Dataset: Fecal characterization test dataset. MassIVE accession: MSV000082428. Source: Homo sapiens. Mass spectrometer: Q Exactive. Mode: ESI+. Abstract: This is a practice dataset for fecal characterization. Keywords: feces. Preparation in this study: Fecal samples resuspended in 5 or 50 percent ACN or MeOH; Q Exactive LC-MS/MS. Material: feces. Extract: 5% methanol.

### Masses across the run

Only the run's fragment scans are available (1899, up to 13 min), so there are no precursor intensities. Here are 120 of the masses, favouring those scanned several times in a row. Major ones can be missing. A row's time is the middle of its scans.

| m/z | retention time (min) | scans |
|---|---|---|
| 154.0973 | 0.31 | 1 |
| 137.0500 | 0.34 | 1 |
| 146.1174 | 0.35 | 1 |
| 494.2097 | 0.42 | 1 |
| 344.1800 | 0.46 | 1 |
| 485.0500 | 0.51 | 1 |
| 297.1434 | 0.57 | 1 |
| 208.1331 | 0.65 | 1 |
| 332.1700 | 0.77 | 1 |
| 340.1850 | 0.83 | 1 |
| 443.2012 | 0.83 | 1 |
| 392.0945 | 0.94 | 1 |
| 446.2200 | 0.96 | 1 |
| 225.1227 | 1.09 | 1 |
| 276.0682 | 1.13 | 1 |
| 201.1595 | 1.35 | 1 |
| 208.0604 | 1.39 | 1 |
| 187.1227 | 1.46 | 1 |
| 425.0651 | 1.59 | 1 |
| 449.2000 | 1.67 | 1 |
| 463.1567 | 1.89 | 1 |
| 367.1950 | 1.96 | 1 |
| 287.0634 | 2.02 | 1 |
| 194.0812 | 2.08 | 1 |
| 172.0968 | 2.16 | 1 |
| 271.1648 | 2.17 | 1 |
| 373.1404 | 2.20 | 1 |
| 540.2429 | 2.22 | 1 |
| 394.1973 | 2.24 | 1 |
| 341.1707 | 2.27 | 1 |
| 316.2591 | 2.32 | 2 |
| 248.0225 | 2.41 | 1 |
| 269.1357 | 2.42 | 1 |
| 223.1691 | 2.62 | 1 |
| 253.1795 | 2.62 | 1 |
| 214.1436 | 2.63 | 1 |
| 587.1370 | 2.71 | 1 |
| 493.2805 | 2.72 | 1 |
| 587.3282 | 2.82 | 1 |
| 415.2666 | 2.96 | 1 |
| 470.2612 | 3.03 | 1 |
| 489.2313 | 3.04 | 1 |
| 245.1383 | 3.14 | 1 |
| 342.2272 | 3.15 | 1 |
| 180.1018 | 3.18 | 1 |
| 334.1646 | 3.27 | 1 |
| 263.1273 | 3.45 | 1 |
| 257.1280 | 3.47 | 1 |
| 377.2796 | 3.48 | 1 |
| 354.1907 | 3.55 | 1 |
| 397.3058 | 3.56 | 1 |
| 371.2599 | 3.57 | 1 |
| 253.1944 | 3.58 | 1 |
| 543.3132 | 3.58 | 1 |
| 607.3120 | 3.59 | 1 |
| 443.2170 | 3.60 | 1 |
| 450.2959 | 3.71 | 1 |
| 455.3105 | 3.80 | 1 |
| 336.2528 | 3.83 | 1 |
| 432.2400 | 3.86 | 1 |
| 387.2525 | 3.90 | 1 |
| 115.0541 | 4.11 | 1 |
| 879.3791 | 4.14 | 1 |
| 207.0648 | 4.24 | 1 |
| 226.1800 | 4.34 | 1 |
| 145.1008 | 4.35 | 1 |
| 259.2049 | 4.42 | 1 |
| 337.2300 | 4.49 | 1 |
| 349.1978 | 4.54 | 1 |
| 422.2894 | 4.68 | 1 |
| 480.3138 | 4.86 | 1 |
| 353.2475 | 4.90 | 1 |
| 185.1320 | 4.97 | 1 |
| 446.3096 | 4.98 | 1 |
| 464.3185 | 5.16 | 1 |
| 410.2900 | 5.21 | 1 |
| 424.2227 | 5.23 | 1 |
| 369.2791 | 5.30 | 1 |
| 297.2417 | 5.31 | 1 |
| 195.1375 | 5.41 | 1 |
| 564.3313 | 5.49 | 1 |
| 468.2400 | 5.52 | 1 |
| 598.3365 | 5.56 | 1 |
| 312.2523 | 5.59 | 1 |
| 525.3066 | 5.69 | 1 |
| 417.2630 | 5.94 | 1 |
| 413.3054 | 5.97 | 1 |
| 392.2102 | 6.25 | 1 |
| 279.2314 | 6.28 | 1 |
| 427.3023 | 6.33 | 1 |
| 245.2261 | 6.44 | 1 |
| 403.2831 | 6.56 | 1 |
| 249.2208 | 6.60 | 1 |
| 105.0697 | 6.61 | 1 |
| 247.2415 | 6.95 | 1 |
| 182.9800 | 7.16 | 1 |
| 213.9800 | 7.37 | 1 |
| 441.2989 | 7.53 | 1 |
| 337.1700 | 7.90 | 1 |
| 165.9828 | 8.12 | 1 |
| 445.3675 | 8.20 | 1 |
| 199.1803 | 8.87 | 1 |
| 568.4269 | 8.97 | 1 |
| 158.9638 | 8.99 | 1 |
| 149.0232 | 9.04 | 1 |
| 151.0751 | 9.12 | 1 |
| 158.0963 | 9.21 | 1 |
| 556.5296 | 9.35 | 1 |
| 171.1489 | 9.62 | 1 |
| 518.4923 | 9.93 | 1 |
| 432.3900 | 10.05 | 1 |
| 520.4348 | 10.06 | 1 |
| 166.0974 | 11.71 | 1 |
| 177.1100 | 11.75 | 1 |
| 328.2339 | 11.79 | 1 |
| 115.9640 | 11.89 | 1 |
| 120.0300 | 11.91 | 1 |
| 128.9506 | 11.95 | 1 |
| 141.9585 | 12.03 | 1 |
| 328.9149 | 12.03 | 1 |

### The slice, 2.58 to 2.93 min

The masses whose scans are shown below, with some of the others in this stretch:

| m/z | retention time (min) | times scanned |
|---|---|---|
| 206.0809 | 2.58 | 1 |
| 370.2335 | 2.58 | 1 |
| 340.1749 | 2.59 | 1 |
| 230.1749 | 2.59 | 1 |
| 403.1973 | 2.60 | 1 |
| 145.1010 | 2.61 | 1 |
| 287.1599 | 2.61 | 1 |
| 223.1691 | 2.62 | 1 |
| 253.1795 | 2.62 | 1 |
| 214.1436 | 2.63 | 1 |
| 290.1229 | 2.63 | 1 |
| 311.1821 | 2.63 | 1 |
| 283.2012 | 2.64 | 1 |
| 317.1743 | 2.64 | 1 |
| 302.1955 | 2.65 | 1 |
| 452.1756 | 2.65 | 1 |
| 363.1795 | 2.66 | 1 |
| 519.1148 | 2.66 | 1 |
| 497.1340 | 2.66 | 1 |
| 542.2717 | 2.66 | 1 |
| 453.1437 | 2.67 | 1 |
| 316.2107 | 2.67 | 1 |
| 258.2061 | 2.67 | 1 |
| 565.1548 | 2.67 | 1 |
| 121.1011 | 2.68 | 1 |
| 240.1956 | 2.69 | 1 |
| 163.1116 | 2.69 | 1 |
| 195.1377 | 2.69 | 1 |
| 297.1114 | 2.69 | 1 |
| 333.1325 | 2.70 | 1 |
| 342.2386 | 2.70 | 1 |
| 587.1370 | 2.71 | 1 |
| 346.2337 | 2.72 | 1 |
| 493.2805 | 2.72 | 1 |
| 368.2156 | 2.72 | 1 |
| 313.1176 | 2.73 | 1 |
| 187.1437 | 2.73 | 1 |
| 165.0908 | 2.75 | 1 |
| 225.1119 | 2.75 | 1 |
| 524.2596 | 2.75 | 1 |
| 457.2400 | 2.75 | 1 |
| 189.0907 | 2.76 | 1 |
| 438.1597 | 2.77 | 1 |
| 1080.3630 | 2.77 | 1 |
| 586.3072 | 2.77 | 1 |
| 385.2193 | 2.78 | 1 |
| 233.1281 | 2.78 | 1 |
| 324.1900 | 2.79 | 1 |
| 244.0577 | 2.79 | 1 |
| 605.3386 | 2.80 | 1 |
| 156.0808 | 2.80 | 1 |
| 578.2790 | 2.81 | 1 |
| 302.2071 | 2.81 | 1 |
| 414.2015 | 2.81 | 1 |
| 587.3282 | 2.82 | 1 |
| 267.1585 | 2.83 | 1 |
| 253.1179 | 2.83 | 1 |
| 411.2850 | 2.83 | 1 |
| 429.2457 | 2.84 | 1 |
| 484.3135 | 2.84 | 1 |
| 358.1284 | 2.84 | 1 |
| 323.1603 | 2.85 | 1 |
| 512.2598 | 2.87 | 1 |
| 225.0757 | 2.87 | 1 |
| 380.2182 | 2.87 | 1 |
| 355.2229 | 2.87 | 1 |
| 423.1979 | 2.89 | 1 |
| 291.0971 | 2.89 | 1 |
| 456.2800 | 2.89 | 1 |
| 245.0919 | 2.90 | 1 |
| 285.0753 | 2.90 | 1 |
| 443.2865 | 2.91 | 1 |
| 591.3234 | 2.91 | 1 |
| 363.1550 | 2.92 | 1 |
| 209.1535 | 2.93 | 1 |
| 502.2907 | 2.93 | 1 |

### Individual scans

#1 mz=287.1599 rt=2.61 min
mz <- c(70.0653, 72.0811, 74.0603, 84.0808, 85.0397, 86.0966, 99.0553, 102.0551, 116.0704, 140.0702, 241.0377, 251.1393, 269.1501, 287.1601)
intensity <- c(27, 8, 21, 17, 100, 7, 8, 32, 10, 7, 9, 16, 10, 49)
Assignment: Composition C13H23N2O5+; not identified further.
Annotated peaks:
70.0653: C4H8N+
72.0811: C4H10N+
74.0603: C3H8NO+
84.0808: C5H10N+
85.0397: C3H5N2O+
86.0966: C5H12N+
99.0553: C4H7N2O+ (loss of C9H16O4)
102.0551: C4H8NO2+ (loss of C9H15NO3)
116.0704: C5H10NO2+ (loss of C8H13NO3)
140.0702: C7H10NO2+ (loss of C6H13NO3)
251.1393: C13H19N2O3+ (loss of 2 H2O)
269.1501: C13H21N2O4+ (loss of H2O)
287.1601: precursor

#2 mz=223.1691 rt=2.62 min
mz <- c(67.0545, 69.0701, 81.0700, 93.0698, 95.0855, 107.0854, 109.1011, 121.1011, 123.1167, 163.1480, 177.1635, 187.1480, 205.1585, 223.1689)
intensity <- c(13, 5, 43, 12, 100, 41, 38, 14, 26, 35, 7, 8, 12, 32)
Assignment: Composition C14H23O2+; not identified further.
Annotated peaks:
67.0545: C5H7+ (loss of C9H16O2)
69.0701: C5H9+ (loss of C9H14O2)
81.0700: C6H9+ (loss of C8H14O2)
93.0698: C7H9+ (loss of C7H14O2)
95.0855: C7H11+ (loss of C7H12O2)
107.0854: C8H11+ (loss of C6H12O2)
109.1011: C8H13+ (loss of C6H10O2)
121.1011: C9H13+ (loss of C5H10O2)
123.1167: C9H15+ (loss of C5H8O2)
163.1480: C12H19+ (loss of C2H4O2)
177.1635: C13H21+ (loss of CH2O2)
187.1480: C14H19+ (loss of 2 H2O)
205.1585: C14H21O+ (loss of H2O)
223.1689: precursor

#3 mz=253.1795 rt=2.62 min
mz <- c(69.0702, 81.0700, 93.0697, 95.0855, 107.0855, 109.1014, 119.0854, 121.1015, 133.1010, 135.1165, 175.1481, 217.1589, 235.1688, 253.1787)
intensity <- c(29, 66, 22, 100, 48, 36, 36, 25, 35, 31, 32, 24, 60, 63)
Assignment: Likely formula C15H24O3 ([M+H]+, ion C15H25O3+).
Annotated peaks:
69.0702: C5H9+ (loss of C10H16O3)
81.0700: C6H9+ (loss of C9H16O3)
93.0697: C7H9+ (loss of C8H16O3)
95.0855: C7H11+ (loss of C8H14O3)
107.0855: C8H11+ (loss of C7H14O3)
109.1014: C8H13+ (loss of C7H12O3)
119.0854: C9H11+ (loss of C6H14O3)
121.1015: C9H13+ (loss of C6H12O3)
133.1010: C10H13+ (loss of C5H12O3)
135.1165: C10H15+ (loss of C5H10O3)
175.1481: C13H19+ (loss of C2H6O3)
217.1589: C15H21O+ (loss of 2 H2O)
235.1688: C15H23O2+ (loss of H2O)
253.1787: precursor

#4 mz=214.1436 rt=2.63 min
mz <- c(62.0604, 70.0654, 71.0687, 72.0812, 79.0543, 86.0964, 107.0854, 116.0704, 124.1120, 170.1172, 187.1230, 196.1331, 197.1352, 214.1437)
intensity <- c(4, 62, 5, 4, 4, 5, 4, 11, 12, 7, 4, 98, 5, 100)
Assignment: Composition C11H20NO3+; not identified further.
Annotated peaks:
70.0654: C4H8N+ (loss of C7H12O3)
72.0812: C4H10N+ (loss of C7H10O3)
86.0964: C5H12N+ (loss of C6H8O3)
116.0704: C5H10NO2+ (loss of C6H10O)
124.1120: C8H14N+ (loss of C3H6O3)
170.1172: C9H16NO2+ (loss of C2H4O)
196.1331: C11H18NO2+ (loss of H2O)
214.1437: precursor

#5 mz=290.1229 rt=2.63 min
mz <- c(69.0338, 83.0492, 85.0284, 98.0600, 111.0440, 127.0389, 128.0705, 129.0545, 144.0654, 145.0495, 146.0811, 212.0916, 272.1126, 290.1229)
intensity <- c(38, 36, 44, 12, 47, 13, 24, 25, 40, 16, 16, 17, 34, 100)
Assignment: Composition C12H20NO7+; not identified further.
Annotated peaks:
69.0338: C4H5O+
83.0492: C5H7O+
85.0284: C4H5O2+
98.0600: C5H8NO+ (loss of C7H12O6)
111.0440: C6H7O2+ (loss of C6H13NO5)
127.0389: C6H7O3+ (loss of C6H13NO4)
128.0705: C6H10NO2+ (loss of C6H10O5)
129.0545: C6H9O3+ (loss of C6H11NO4)
144.0654: C6H10NO3+ (loss of C6H10O4)
145.0495: C6H9O4+ (loss of C6H11NO3)
146.0811: C6H12NO3+ (loss of C6H8O4)
212.0916: C10H14NO4+ (loss of C2H6O3)
272.1126: C12H18NO6+ (loss of H2O)
290.1229: precursor

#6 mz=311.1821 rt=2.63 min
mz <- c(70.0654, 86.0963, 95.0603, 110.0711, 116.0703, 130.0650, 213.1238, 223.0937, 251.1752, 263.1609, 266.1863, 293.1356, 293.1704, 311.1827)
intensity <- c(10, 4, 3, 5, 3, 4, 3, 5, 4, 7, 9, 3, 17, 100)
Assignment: By mass alone: 116.0703 C5H10NO2+, 110.0711 C5H8N3+, 95.0603 C5H7N2+, 86.0963 C5H12N+, 70.0654 C4H8N+. Possible markers: 110.0711 (histidine immonium), 86.0963 (leucine or isoleucine immonium), 70.0654 (proline immonium). Formula: undetermined. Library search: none.

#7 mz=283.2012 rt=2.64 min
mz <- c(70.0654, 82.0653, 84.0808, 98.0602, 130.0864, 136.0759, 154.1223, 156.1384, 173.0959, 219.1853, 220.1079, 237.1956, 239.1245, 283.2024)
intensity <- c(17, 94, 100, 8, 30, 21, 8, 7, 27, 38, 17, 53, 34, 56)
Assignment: Composition C15H27N2O3+; not identified further. Likely class: Carboxylic acids and derivatives.
Annotated peaks:
70.0654: C4H8N+
82.0653: C5H8N+
84.0808: C5H10N+ (loss of C10H17NO3)
98.0602: C5H8NO+ (loss of C10H19NO2)
130.0864: C6H12NO2+ (loss of C9H15NO)
136.0759: C8H10NO+ (loss of C7H17NO2)
154.1223: C9H16NO+ (loss of C6H11NO2)
156.1384: C9H18NO+ (loss of C6H9NO2)
173.0959: C12H13O+
219.1853: C14H23N2+ (loss of CH2O2 + H2O)
237.1956: C14H25N2O+ (loss of CH2O2)
283.2024: precursor

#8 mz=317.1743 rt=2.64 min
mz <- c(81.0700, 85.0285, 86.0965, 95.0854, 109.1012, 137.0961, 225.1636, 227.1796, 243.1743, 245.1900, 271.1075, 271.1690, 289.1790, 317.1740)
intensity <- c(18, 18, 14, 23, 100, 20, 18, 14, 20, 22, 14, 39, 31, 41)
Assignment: Precursor ion composition C19H25O4+; no structure assigned.
Annotated peaks:
81.0700: C6H9+
85.0285: C4H5O2+
95.0854: C7H11+
109.1012: C8H13+
137.0961: C9H13O+ (loss of C10H12O3)
225.1636: C17H21+ (loss of C2H4O4)
227.1796: C17H23+ (loss of C2H2O4)
243.1743: C17H23O+ (loss of C2H2O3)
245.1900: C17H25O+ (loss of C2O3)
271.1690: C18H23O2+ (loss of CH2O2)
289.1790: C18H25O3+ (loss of CO)
317.1740: precursor

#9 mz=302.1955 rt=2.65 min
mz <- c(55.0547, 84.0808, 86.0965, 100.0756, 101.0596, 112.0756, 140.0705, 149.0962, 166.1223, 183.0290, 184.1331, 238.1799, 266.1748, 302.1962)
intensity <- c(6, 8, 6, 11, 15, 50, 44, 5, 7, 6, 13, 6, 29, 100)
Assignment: Likely formula C15H27NO5 ([M+H]+, ion C15H28NO5+).
Annotated peaks:
55.0547: C4H7+
84.0808: C5H10N+
86.0965: C5H12N+
100.0756: C5H10NO+
101.0596: C5H9O2+
112.0756: C6H10NO+ (loss of C9H18O4)
140.0705: C7H10NO2+ (loss of C8H18O3)
149.0962: C10H13O+
166.1223: C10H16NO+ (loss of C5H12O4)
184.1331: C10H18NO2+ (loss of C5H10O3)
238.1799: C14H24NO2+ (loss of CH2O2 + H2O)
266.1748: C15H24NO3+ (loss of 2 H2O)
302.1962: precursor

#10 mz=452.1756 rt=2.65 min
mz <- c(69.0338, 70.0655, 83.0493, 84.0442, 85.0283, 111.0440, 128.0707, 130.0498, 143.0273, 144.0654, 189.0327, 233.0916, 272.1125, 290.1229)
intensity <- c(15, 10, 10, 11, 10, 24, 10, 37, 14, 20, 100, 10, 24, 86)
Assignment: Composition C18H30NO12+; not identified further.
Annotated peaks:
69.0338: C4H5O+
70.0655: C4H8N+
83.0493: C5H7O+
84.0442: C4H6NO+
85.0283: C4H5O2+
111.0440: C6H7O2+
128.0707: C6H10NO2+
130.0498: C5H8NO3+
144.0654: C6H10NO3+
272.1125: C12H18NO6+ (loss of C6H12O6)
290.1229: C12H20NO7+ (loss of C6H10O5)

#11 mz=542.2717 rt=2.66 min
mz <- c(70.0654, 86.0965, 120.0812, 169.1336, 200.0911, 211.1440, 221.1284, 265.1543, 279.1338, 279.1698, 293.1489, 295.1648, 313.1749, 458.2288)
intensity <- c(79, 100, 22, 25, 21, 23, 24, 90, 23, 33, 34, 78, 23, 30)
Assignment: Likely formula C25H39N3O10 ([M+H]+, ion C25H40N3O10+).
Chance of each structure for C25H39N3O10 [M+H]+:
CC(C)CC(NC(=O)C(NCC(=O)C(O)C(O)C(O)CO)C(C)O)C(=O)NC(Cc1ccccc1)C(=O)O (in silico), p=0.16
CCC(C)C(NC(=O)C(NCC(=O)C(O)C(O)C(O)CO)C(C)O)C(=O)NC(Cc1ccccc1)C(=O)O (in silico), p=0.03
other, p=0.81
Annotated peaks:
70.0654: C4H8N+
86.0965: C5H12N+
120.0812: C8H10N+
169.1336: C9H17N2O+
200.0911: C9H14NO4+
211.1440: C11H19N2O2+
221.1284: C12H17N2O2+
265.1543: C14H21N2O3+
279.1338: C14H19N2O4+
279.1698: C15H23N2O3+
293.1489: C15H21N2O4+
295.1648: C15H23N2O4+
313.1749: C15H25N2O5+
458.2288: C24H32N3O6+

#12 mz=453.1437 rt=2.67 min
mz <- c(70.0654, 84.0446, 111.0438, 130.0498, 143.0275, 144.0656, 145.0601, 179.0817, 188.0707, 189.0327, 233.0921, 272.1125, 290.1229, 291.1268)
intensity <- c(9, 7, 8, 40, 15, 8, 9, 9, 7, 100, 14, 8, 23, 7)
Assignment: Likely formula C19H24N4O7S ([M+H]+, ion C19H25N4O7S+).
Chance of each structure for C19H24N4O7S [M+H]+:
CC(=O)NC(CCC(=O)NC(CSC=Nc1ccccc1)C(=O)NCC(=O)O)C(=O)O (in silico), p=0.18
other, p=0.82
Annotated peaks:
70.0654: C4H8N+
84.0446: C4H6NO+
111.0438: C6H7O2+
130.0498: C5H8NO3+
143.0275: C5H7N2OS+
144.0656: C6H10NO3+
145.0601: C5H9N2O3+
179.0817: C9H11N2O2+
188.0707: C11H10NO2+
233.0921: C12H13N2O3+
272.1125: C12H18NO6+ (loss of C7H7N3OS)
290.1229: C12H20NO7+ (loss of C7H5N3S)

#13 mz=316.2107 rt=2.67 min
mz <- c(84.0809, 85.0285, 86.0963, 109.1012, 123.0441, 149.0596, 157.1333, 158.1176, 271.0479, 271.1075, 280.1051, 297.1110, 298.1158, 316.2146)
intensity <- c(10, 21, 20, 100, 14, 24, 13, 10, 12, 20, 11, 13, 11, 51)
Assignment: By mass alone: 158.1176 C8H16NO2+, 157.1333 C8H17N2O+, 109.1012 C8H13+, 86.0963 C5H12N+, 85.0285 C4H5O2+, 84.0809 C5H10N+. Possible markers: 86.0963 (leucine or isoleucine immonium). Candidate ion formulas, none certain: C16H30NO5+ 0.11. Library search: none.

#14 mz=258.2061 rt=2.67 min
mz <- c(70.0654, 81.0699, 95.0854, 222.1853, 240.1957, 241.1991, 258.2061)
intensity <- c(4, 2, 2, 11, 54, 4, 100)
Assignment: Likely formula C14H27NO3 ([M+H]+, ion C14H28NO3+).
Chance of each structure for C14H27NO3 [M+H]+:
CC1NC(CCCCCCCC(=O)O)CCC1O, p=0.21
other, p=0.79
Annotated peaks:
70.0654: C4H8N+ (loss of C10H20O3)
95.0854: C7H11+ (loss of C7H17NO3)
222.1853: C14H24NO+ (loss of 2 H2O)
240.1957: C14H26NO2+ (loss of H2O)
258.2061: precursor

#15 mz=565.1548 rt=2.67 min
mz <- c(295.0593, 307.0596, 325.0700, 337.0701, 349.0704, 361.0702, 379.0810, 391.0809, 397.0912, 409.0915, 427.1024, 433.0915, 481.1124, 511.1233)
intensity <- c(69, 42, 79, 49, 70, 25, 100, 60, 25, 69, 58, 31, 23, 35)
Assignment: Isoschaftoside, C26H28O14, [M+H]+, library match (level 2). SMILES c1cc(-c2cc(=O)c3c(O)c(C4OCC(O)C(O)C4O)c(O)c(C4OC(CO)C(O)C(O)C4O)c3o2)ccc1O Could also be Schaftoside (O=c1cc(-c2ccc(O)cc2)oc2c(C3OCC(O)C(O)C3O)c(O)c(C3OC(CO)C(O)C(O)C3O)c(O)c12).
Annotated peaks:
295.0593: C17H11O5+
307.0596: C18H11O5+
325.0700: C18H13O6+
337.0701: C19H13O6+
397.0912: C21H17O8+ (loss of C5H12O6)
427.1024: C22H19O9+ (loss of C4H10O5)
433.0915: C24H17O8+
481.1124: C25H21O10+
511.1233: C26H23O11+ (loss of 3 H2O)

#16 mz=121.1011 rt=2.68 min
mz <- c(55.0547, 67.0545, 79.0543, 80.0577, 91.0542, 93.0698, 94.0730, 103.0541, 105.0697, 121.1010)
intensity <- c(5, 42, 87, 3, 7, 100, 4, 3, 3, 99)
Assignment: Composition C9H13+; not identified further.
Annotated peaks:
55.0547: C4H7+ (loss of C5H6)
67.0545: C5H7+ (loss of C4H6)
79.0543: C6H7+ (loss of C3H6)
91.0542: C7H7+ (loss of C2H6)
93.0698: C7H9+ (loss of C2H4)
121.1010: precursor

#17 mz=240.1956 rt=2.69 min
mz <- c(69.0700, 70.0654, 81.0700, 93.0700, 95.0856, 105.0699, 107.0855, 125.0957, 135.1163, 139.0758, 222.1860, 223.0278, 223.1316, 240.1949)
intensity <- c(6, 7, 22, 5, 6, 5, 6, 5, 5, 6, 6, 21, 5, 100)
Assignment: Composition C14H26NO2+; not identified further.
Annotated peaks:
69.0700: C5H9+ (loss of C9H17NO2)
81.0700: C6H9+ (loss of C8H17NO2)
93.0700: C7H9+ (loss of C7H17NO2)
95.0856: C7H11+ (loss of C7H15NO2)
105.0699: C8H9+
107.0855: C8H11+ (loss of C6H15NO2)
125.0957: C8H13O+ (loss of C6H13NO)
135.1163: C10H15+ (loss of C4H11NO2)
139.0758: C8H11O2+ (loss of C6H15N)
222.1860: C14H24NO+ (loss of H2O)
240.1949: precursor

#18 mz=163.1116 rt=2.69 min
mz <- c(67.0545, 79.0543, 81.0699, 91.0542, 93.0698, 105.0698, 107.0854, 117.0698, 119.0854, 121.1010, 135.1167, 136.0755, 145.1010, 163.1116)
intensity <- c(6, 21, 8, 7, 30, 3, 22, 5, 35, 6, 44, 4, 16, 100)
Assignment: Composition C11H15O+; not identified further.
Annotated peaks:
67.0545: C5H7+ (loss of C6H8O)
79.0543: C6H7+ (loss of C5H8O)
81.0699: C6H9+ (loss of C5H6O)
91.0542: C7H7+ (loss of C4H8O)
93.0698: C7H9+ (loss of C4H6O)
105.0698: C8H9+ (loss of C3H6O)
107.0854: C8H11+ (loss of C3H4O)
117.0698: C9H9+ (loss of C2H6O)
119.0854: C9H11+ (loss of C2H4O)
121.1010: C9H13+ (loss of C2H2O)
135.1167: C10H15+ (loss of CO)
145.1010: C11H13+ (loss of H2O)
163.1116: precursor

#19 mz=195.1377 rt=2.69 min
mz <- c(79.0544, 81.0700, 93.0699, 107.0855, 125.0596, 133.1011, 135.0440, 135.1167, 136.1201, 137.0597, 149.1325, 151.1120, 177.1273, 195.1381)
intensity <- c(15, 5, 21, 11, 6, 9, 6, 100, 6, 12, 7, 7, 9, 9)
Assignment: Composition C12H19O2+; not identified further.
Annotated peaks:
79.0544: C6H7+ (loss of C6H12O2)
81.0700: C6H9+ (loss of C6H10O2)
93.0699: C7H9+ (loss of C5H10O2)
107.0855: C8H11+ (loss of C4H8O2)
125.0596: C7H9O2+ (loss of C5H10)
133.1011: C10H13+ (loss of C2H6O2)
135.1167: C10H15+ (loss of C2H4O2)
137.0597: C8H9O2+ (loss of C4H10)
149.1325: C11H17+ (loss of CH2O2)
151.1120: C10H15O+ (loss of C2H4O)
177.1273: C12H17O+ (loss of H2O)
195.1381: precursor

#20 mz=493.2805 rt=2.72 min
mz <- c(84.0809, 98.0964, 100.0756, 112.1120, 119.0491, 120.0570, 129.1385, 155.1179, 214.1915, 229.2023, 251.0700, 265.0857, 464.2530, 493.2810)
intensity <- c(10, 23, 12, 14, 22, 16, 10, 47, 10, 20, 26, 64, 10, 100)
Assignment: [M+H]+ of C28H36N4O4; a weak lead is O=C1C2c3cc(ccc3OC2c2ccc(O)cc2)C2CC(O)=NCCCN1CCCCNCCCN2 or something close to it.
Chance of each structure for C28H36N4O4 [M+H]+:
O=C1C2c3cc(ccc3OC2c2ccc(O)cc2)C2CC(O)=NCCCN1CCCCNCCCN2, p=0.35
O=C1CC2NCCCNCCCCN(CCCN1)C(=O)C=Cc1ccc(O)c(c1)Oc1ccc2cc1, p=0.12
O=C1CC2NCCCNCCCCN(CCCN1)C(=O)C1c3c(cccc32)OC1c1ccc(O)cc1, p=0.11
O=C1CC2NCCCCNCCCN(CCCN1)C(=O)C1c3cc2ccc3OC1c1ccc(O)cc1, p=0.06
other, p=0.36
Annotated peaks:
84.0809: C5H10N+
98.0964: C6H12N+
100.0756: C5H10NO+
112.1120: C7H14N+
119.0491: C8H7O+
120.0570: C8H8O+•
129.1385: C7H17N2+
155.1179: C8H15N2O+
214.1915: C11H24N3O+
229.2023: C11H25N4O+
251.0700: C16H11O3+
265.0857: C17H13O3+
464.2530: C27H34N3O4+ (loss of CH3N)
493.2810: precursor

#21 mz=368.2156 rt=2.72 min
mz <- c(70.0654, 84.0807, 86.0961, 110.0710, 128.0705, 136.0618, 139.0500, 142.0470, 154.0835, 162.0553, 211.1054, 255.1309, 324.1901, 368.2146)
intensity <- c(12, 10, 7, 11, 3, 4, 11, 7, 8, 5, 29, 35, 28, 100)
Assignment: Ion formula probably C16H31N3NaO5+. A better scan would help confirm this.
Annotated peaks:
70.0654: C4H8N+
84.0807: C5H10N+
86.0961: C5H12N+
110.0710: C5H8N3+
128.0705: C6H10NO2+
139.0500: C6H7N2O2+
142.0470: C4H9NNaO3+
154.0835: C6H13NNaO2+
162.0553: C9H8NO2+
211.1054: C8H16N2NaO3+ (loss of C8H15NO2)
255.1309: C10H20N2NaO4+ (loss of C6H11NO)
324.1901: C14H27N3NaO4+ (loss of C2H4O)
368.2146: precursor

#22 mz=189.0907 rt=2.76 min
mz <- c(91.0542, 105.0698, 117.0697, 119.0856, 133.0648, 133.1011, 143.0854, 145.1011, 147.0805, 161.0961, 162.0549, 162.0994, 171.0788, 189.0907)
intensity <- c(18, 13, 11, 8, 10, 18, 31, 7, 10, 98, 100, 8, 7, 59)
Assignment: Composition C12H13O2+; not identified further.
Annotated peaks:
91.0542: C7H7+ (loss of C5H6O2)
105.0698: C8H9+ (loss of C4H4O2)
117.0697: C9H9+ (loss of C3H4O2)
119.0856: C9H11+ (loss of C3H2O2)
133.0648: C9H9O+ (loss of C3H4O)
133.1011: C10H13+ (loss of C2O2)
143.0854: C11H11+ (loss of CH2O2)
145.1011: C11H13+ (loss of CO2)
147.0805: C10H11O+ (loss of C2H2O)
161.0961: C11H13O+ (loss of CO)
189.0907: precursor

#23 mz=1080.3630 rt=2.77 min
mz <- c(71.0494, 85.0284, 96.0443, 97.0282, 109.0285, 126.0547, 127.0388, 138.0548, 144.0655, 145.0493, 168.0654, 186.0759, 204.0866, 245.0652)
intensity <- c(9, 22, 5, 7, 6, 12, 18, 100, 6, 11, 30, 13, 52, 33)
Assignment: By mass alone: 168.0654 C8H10NO3+, 145.0493 C6H9O4+, 144.0655 C6H10NO3+, 138.0548 C7H8NO2+, 127.0388 C6H7O3+, 126.0547 C6H8NO2+, 109.0285 C6H5O2+, 97.0282 C5H5O2+, 96.0443 C5H6NO+, 85.0284 C4H5O2+, 71.0494 C4H7O+. Formula: undetermined. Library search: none.

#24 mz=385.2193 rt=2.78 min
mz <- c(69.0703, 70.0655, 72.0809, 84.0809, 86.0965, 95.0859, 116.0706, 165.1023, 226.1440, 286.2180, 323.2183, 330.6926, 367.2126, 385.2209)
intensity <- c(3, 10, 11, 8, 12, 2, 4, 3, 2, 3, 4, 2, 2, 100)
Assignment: Candidate ion formulas, none certain: C16H29N6O5+ 0.65. The first would be C16H28N6O5 as [M+H]+. Under C16H29N6O5+: fragment formulas: 323.2183 C15H27N6O2+, 226.1440 C12H20NO3+, 165.1023 C9H13N2O+, 116.0706 C5H10NO2+, 95.0859 C7H11+, 86.0965 C5H12N+, 84.0809 C5H10N+, 72.0809 C4H10N+, 70.0655 C4H8N+, 69.0703 C5H9+. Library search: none.

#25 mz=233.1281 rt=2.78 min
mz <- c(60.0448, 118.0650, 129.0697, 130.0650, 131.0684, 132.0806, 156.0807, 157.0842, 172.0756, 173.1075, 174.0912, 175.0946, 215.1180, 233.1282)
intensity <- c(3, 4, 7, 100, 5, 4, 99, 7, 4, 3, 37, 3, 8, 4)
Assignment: [M+H]+ of C13H16N2O2; best candidate, uncertain: N-acetyl-l-tryptophanol, CC(=O)NC(CO)Cc1c[nH]c2ccccc12.
Chance of each structure for C13H16N2O2 [M+H]+:
N-acetyl-l-tryptophanol, CC(=O)NC(CO)Cc1c[nH]c2ccccc12, p=0.62
other, p=0.38
Annotated peaks:
129.0697: C10H9+ (loss of C3H8N2O2)
130.0650: C9H8N+ (loss of C4H9NO2)
156.0807: C11H10N+ (loss of C2H7NO2)
174.0912: C11H12NO+ (loss of C2H5NO)
215.1180: C13H15N2O+ (loss of H2O)
233.1282: precursor

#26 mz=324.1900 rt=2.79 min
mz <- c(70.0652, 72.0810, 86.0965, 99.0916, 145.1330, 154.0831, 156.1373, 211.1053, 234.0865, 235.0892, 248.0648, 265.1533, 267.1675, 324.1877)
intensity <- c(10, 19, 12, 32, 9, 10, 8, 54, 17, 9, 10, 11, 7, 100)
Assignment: Likely formula C14H27N3O4 ([M+Na]+, ion C14H27N3NaO4+). Another ion of the same compound would help confirm this.
Annotated peaks:
70.0652: C4H8N+
72.0810: C4H10N+
86.0965: C5H12N+
99.0916: C5H11N2+
145.1330: C7H17N2O+ (loss of C7H10NNaO3)
156.1373: C9H18NO+ (loss of C5H9N2NaO3)
211.1053: C8H16N2NaO3+ (loss of C6H11NO)
267.1675: C12H24N2NaO3+ (loss of C2H3NO)
324.1877: precursor

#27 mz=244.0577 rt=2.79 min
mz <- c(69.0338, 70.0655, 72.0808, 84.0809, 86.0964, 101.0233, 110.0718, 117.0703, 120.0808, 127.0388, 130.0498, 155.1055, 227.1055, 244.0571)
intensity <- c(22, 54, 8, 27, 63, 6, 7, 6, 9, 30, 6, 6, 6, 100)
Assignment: Candidate ion formulas, none certain: C6H15NO7P+ 0.58; C8H15KNO5+ 0.21. Under C6H15NO7P+: fragments: 130.0498 C5H8NO3+, 127.0388 C6H7O3+, 101.0233 C4H5O3+, 86.0964 C5H12N+, 84.0809 C5H10N+, 72.0808 C4H10N+, 70.0655 C4H8N+, 69.0338 C4H5O+. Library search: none.

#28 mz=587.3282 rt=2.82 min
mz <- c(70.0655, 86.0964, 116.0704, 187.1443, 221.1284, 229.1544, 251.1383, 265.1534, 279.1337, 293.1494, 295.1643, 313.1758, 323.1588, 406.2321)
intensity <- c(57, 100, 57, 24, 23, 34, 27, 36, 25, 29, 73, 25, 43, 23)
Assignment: Ion formula probably C27H47N4O10+.
Annotated peaks:
70.0655: C4H8N+
86.0964: C5H12N+
116.0704: C5H10NO2+
187.1443: C9H19N2O2+
221.1284: C12H17N2O2+
229.1544: C11H21N2O3+
251.1383: C13H19N2O3+
279.1337: C14H19N2O4+
293.1494: C15H21N2O4+
295.1643: C15H23N2O4+
313.1758: C15H25N2O5+
406.2321: C21H32N3O5+ (loss of C6H15NO5)

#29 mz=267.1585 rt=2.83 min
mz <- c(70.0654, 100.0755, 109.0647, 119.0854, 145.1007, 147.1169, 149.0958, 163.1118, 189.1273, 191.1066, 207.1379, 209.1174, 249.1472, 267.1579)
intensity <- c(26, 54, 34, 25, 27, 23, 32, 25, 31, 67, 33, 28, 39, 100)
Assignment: Losses from the precursor: H2O to 249.1472, C2H4O2 to 207.1379. By mass alone: 163.1118 C11H15O+, 149.0958 C10H13O+, 147.1169 C11H15+, 145.1007 C11H13+, 119.0854 C9H11+, 109.0647 C7H9O+, 100.0755 C5H10NO+, 70.0654 C4H8N+. Possible markers: 70.0654 (proline immonium). Formula: undetermined. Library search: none.

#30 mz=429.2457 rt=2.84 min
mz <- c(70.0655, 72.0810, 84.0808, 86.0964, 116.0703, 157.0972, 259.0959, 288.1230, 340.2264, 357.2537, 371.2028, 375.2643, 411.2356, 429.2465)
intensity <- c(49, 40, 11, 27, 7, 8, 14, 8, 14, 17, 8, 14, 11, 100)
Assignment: Losses from the precursor: H2O to 411.2356. By mass alone: 157.0972 C7H13N2O2+, 116.0703 C5H10NO2+, 86.0964 C5H12N+, 84.0808 C5H10N+, 72.0810 C4H10N+, 70.0655 C4H8N+. Possible markers: 86.0964 (leucine or isoleucine immonium), 84.0808 (lysine or pipecolate immonium), 70.0655 (proline immonium). Candidate ion formulas, none certain: C18H33N6O6+ 0.12. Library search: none.

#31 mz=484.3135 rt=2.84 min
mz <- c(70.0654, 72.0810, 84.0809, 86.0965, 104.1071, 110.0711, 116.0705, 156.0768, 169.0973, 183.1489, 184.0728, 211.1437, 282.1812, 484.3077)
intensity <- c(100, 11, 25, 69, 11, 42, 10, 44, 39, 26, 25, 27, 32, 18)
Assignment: Likely formula C23H41N5O6 ([M+H]+, ion C23H42N5O6+).
Chance of each structure for C23H41N5O6 [M+H]+:
CCC(C)C(NC(=O)C(C)NC(=O)C1CCCN1)C(=O)NC(C(=O)NC(C)C(=O)O)C(C)CC (in silico), p=0.12
CC(C)CC(N)C(=O)N1CCCC1C(=O)NC(C)C(=O)NC(CC(C)C)C(=O)NC(C)C(=O)O (in silico), p=0.03
other, p=0.85
Annotated peaks:
70.0654: C4H8N+
72.0810: C4H10N+
84.0809: C5H10N+
86.0965: C5H12N+
104.1071: C5H14NO+
110.0711: C5H8N3+
116.0705: C5H10NO2+
156.0768: C6H10N3O2+
169.0973: C8H13N2O2+
183.1489: C10H19N2O+
211.1437: C11H19N2O2+
282.1812: C14H24N3O3+
484.3077: precursor

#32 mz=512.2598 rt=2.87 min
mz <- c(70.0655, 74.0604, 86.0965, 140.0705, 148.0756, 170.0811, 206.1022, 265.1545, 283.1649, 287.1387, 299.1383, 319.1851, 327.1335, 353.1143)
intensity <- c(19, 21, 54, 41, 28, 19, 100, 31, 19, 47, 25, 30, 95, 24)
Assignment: By mass alone: 170.0811 C8H12NO3+, 140.0705 C7H10NO2+, 86.0965 C5H12N+, 74.0604 C3H8NO+, 70.0655 C4H8N+. Possible markers: 86.0965 (leucine or isoleucine immonium), 70.0655 (proline immonium). Formula: undetermined. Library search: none.

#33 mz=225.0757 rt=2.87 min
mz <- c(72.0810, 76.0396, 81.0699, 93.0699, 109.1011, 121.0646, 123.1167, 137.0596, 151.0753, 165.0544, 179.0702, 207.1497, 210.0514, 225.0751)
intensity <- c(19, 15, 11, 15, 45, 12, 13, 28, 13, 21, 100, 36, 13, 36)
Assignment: Likely formula C11H12O5 ([M+H]+, ion C11H13O5+).
Annotated peaks:
81.0699: C6H9+ (loss of C5H4O5)
93.0699: C7H9+ (loss of C4H4O5)
109.1011: C8H13+ (loss of C3O5)
121.0646: C8H9O+ (loss of C3H4O4)
137.0596: C8H9O2+ (loss of C3H4O3)
151.0753: C9H11O2+ (loss of C2H2O3)
165.0544: C9H9O3+ (loss of C2H4O2)
179.0702: C10H11O3+ (loss of CH2O2)
210.0514: C10H10O5+•
225.0751: precursor

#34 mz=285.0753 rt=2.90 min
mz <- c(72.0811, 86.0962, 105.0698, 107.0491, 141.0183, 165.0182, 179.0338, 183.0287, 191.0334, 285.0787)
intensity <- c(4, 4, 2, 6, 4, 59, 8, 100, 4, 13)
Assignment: Likely formula C16H12O5 ([M+H]+, ion C16H13O5+).
Annotated peaks:
107.0491: C7H7O+ (loss of C9H6O4)
141.0183: C6H5O4+ (loss of C10H8O)
165.0182: C8H5O4+ (loss of C8H8O)
179.0338: C9H7O4+ (loss of C7H6O)
183.0287: C8H7O5+ (loss of C8H6)
285.0787: precursor

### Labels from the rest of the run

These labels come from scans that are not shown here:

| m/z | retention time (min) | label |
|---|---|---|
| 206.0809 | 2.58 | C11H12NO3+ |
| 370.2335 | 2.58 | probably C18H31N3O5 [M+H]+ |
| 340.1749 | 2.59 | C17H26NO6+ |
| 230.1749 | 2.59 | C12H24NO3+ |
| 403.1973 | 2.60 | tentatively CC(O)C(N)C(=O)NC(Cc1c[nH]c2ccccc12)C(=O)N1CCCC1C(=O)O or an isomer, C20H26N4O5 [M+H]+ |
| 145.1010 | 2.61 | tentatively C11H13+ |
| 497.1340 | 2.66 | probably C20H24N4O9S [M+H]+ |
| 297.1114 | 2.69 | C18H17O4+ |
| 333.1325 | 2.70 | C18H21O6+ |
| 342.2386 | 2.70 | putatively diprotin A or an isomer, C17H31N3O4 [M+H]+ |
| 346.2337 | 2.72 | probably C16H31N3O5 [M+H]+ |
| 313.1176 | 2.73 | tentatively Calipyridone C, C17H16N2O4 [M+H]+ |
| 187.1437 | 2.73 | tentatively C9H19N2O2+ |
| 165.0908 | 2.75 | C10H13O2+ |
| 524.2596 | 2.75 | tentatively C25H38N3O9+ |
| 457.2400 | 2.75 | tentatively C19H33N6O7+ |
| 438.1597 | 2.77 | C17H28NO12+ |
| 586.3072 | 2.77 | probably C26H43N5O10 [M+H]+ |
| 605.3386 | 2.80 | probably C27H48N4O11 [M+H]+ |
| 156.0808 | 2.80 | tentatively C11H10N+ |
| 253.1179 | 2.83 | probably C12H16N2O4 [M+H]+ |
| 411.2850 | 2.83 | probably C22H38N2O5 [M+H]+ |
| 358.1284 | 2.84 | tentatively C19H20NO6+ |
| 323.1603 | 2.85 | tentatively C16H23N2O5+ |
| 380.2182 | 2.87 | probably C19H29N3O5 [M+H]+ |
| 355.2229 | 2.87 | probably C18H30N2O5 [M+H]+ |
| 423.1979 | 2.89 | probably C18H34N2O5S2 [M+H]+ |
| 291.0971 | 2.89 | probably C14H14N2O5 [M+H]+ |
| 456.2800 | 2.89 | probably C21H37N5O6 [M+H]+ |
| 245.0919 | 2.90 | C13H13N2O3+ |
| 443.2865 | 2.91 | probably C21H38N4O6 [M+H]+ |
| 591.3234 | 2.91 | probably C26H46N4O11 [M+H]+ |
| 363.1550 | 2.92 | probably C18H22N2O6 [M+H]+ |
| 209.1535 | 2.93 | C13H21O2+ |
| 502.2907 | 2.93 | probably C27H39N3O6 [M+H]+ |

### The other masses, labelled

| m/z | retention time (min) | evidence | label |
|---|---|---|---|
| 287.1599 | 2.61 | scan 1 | C13H23N2O5+ |
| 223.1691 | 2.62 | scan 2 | C14H23O2+ |
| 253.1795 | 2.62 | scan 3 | probably C15H24O3 [M+H]+ |
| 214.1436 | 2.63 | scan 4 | C11H20NO3+ |
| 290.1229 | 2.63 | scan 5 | C12H20NO7+ |
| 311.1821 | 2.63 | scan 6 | unassigned |
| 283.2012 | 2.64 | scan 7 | C15H27N2O3+ |
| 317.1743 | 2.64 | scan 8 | C19H25O4+ |
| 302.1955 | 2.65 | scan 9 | probably C15H27NO5 [M+H]+ |
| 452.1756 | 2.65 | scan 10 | C18H30NO12+ |
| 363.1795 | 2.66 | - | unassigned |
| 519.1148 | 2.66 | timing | probably [M+Na]+ of the molecule that gives 497.1340 (C20H24N4O9S) |
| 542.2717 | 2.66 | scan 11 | probably C25H39N3O10 [M+H]+ |
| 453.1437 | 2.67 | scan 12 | probably C19H24N4O7S [M+H]+ |
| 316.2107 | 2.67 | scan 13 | unassigned |
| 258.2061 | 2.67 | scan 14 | probably C14H27NO3 [M+H]+ |
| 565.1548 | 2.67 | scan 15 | putatively Isoschaftoside or an isomer, C26H28O14 [M+H]+ |
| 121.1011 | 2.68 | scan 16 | C9H13+ |
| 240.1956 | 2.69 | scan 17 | C14H26NO2+ |
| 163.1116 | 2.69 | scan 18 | C11H15O+ |
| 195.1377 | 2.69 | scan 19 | C12H19O2+ |
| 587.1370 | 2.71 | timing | probably [M+Na]+ of the molecule that gives 565.1548 (putatively Isoschaftoside or an isomer) |
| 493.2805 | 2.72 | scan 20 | tentatively O=C1C2c3cc(ccc3OC2c2ccc(O)cc2)C2CC(O)=NCCCN1CCCCNCCCN2 or an isomer, C28H36N4O4 [M+H]+ |
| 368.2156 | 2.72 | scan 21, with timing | probably [M+Na]+ of the molecule that gives 346.2337 (C16H31N3O5) |
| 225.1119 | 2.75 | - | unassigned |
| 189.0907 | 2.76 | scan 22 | C12H13O2+ |
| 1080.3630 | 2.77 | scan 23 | unassigned |
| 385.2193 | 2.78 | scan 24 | unassigned |
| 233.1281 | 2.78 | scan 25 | tentatively N-acetyl-l-tryptophanol, C13H16N2O2 [M+H]+ |
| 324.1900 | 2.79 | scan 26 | probably C14H27N3O4 [M+Na]+ |
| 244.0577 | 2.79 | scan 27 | unassigned |
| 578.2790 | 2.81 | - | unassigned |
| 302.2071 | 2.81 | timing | probably [M+H]+ of the molecule that gives 324.1900 (C14H27N3O4) |
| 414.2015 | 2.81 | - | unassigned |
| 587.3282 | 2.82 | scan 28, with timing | probably [M+H-H2O]+ of the molecule that gives 605.3386 (C27H48N4O11) |
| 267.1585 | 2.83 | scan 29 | unassigned |
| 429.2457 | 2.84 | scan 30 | unassigned |
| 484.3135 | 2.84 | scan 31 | probably C23H41N5O6 [M+H]+ |
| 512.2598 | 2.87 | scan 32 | unassigned |
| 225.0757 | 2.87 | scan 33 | probably C11H12O5 [M+H]+ |
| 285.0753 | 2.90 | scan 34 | probably C16H12O5 [M+H]+ |

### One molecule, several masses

- At 2.66 min, 2 masses probably come from one molecule, C20H24N4O9S: 497.1340 [M+H]+ and 519.1148 [M+Na]+.
- At 2.67 min, 2 masses probably come from one molecule, putatively Isoschaftoside or an isomer (C26H28O14): 565.1548 [M+H]+ and 587.1370 [M+Na]+.
- At 2.72 min, 2 masses probably come from one molecule, C16H31N3O5: 346.2337 [M+H]+ and 368.2156 [M+Na]+.
- At 2.79 min, 2 masses probably come from one molecule, C14H27N3O4: 324.1900 [M+Na]+ and 302.2071 [M+H]+.
- At 2.80 min, 2 masses probably come from one molecule, C27H48N4O11: 605.3386 [M+H]+ and 587.3282 [M+H-H2O]+.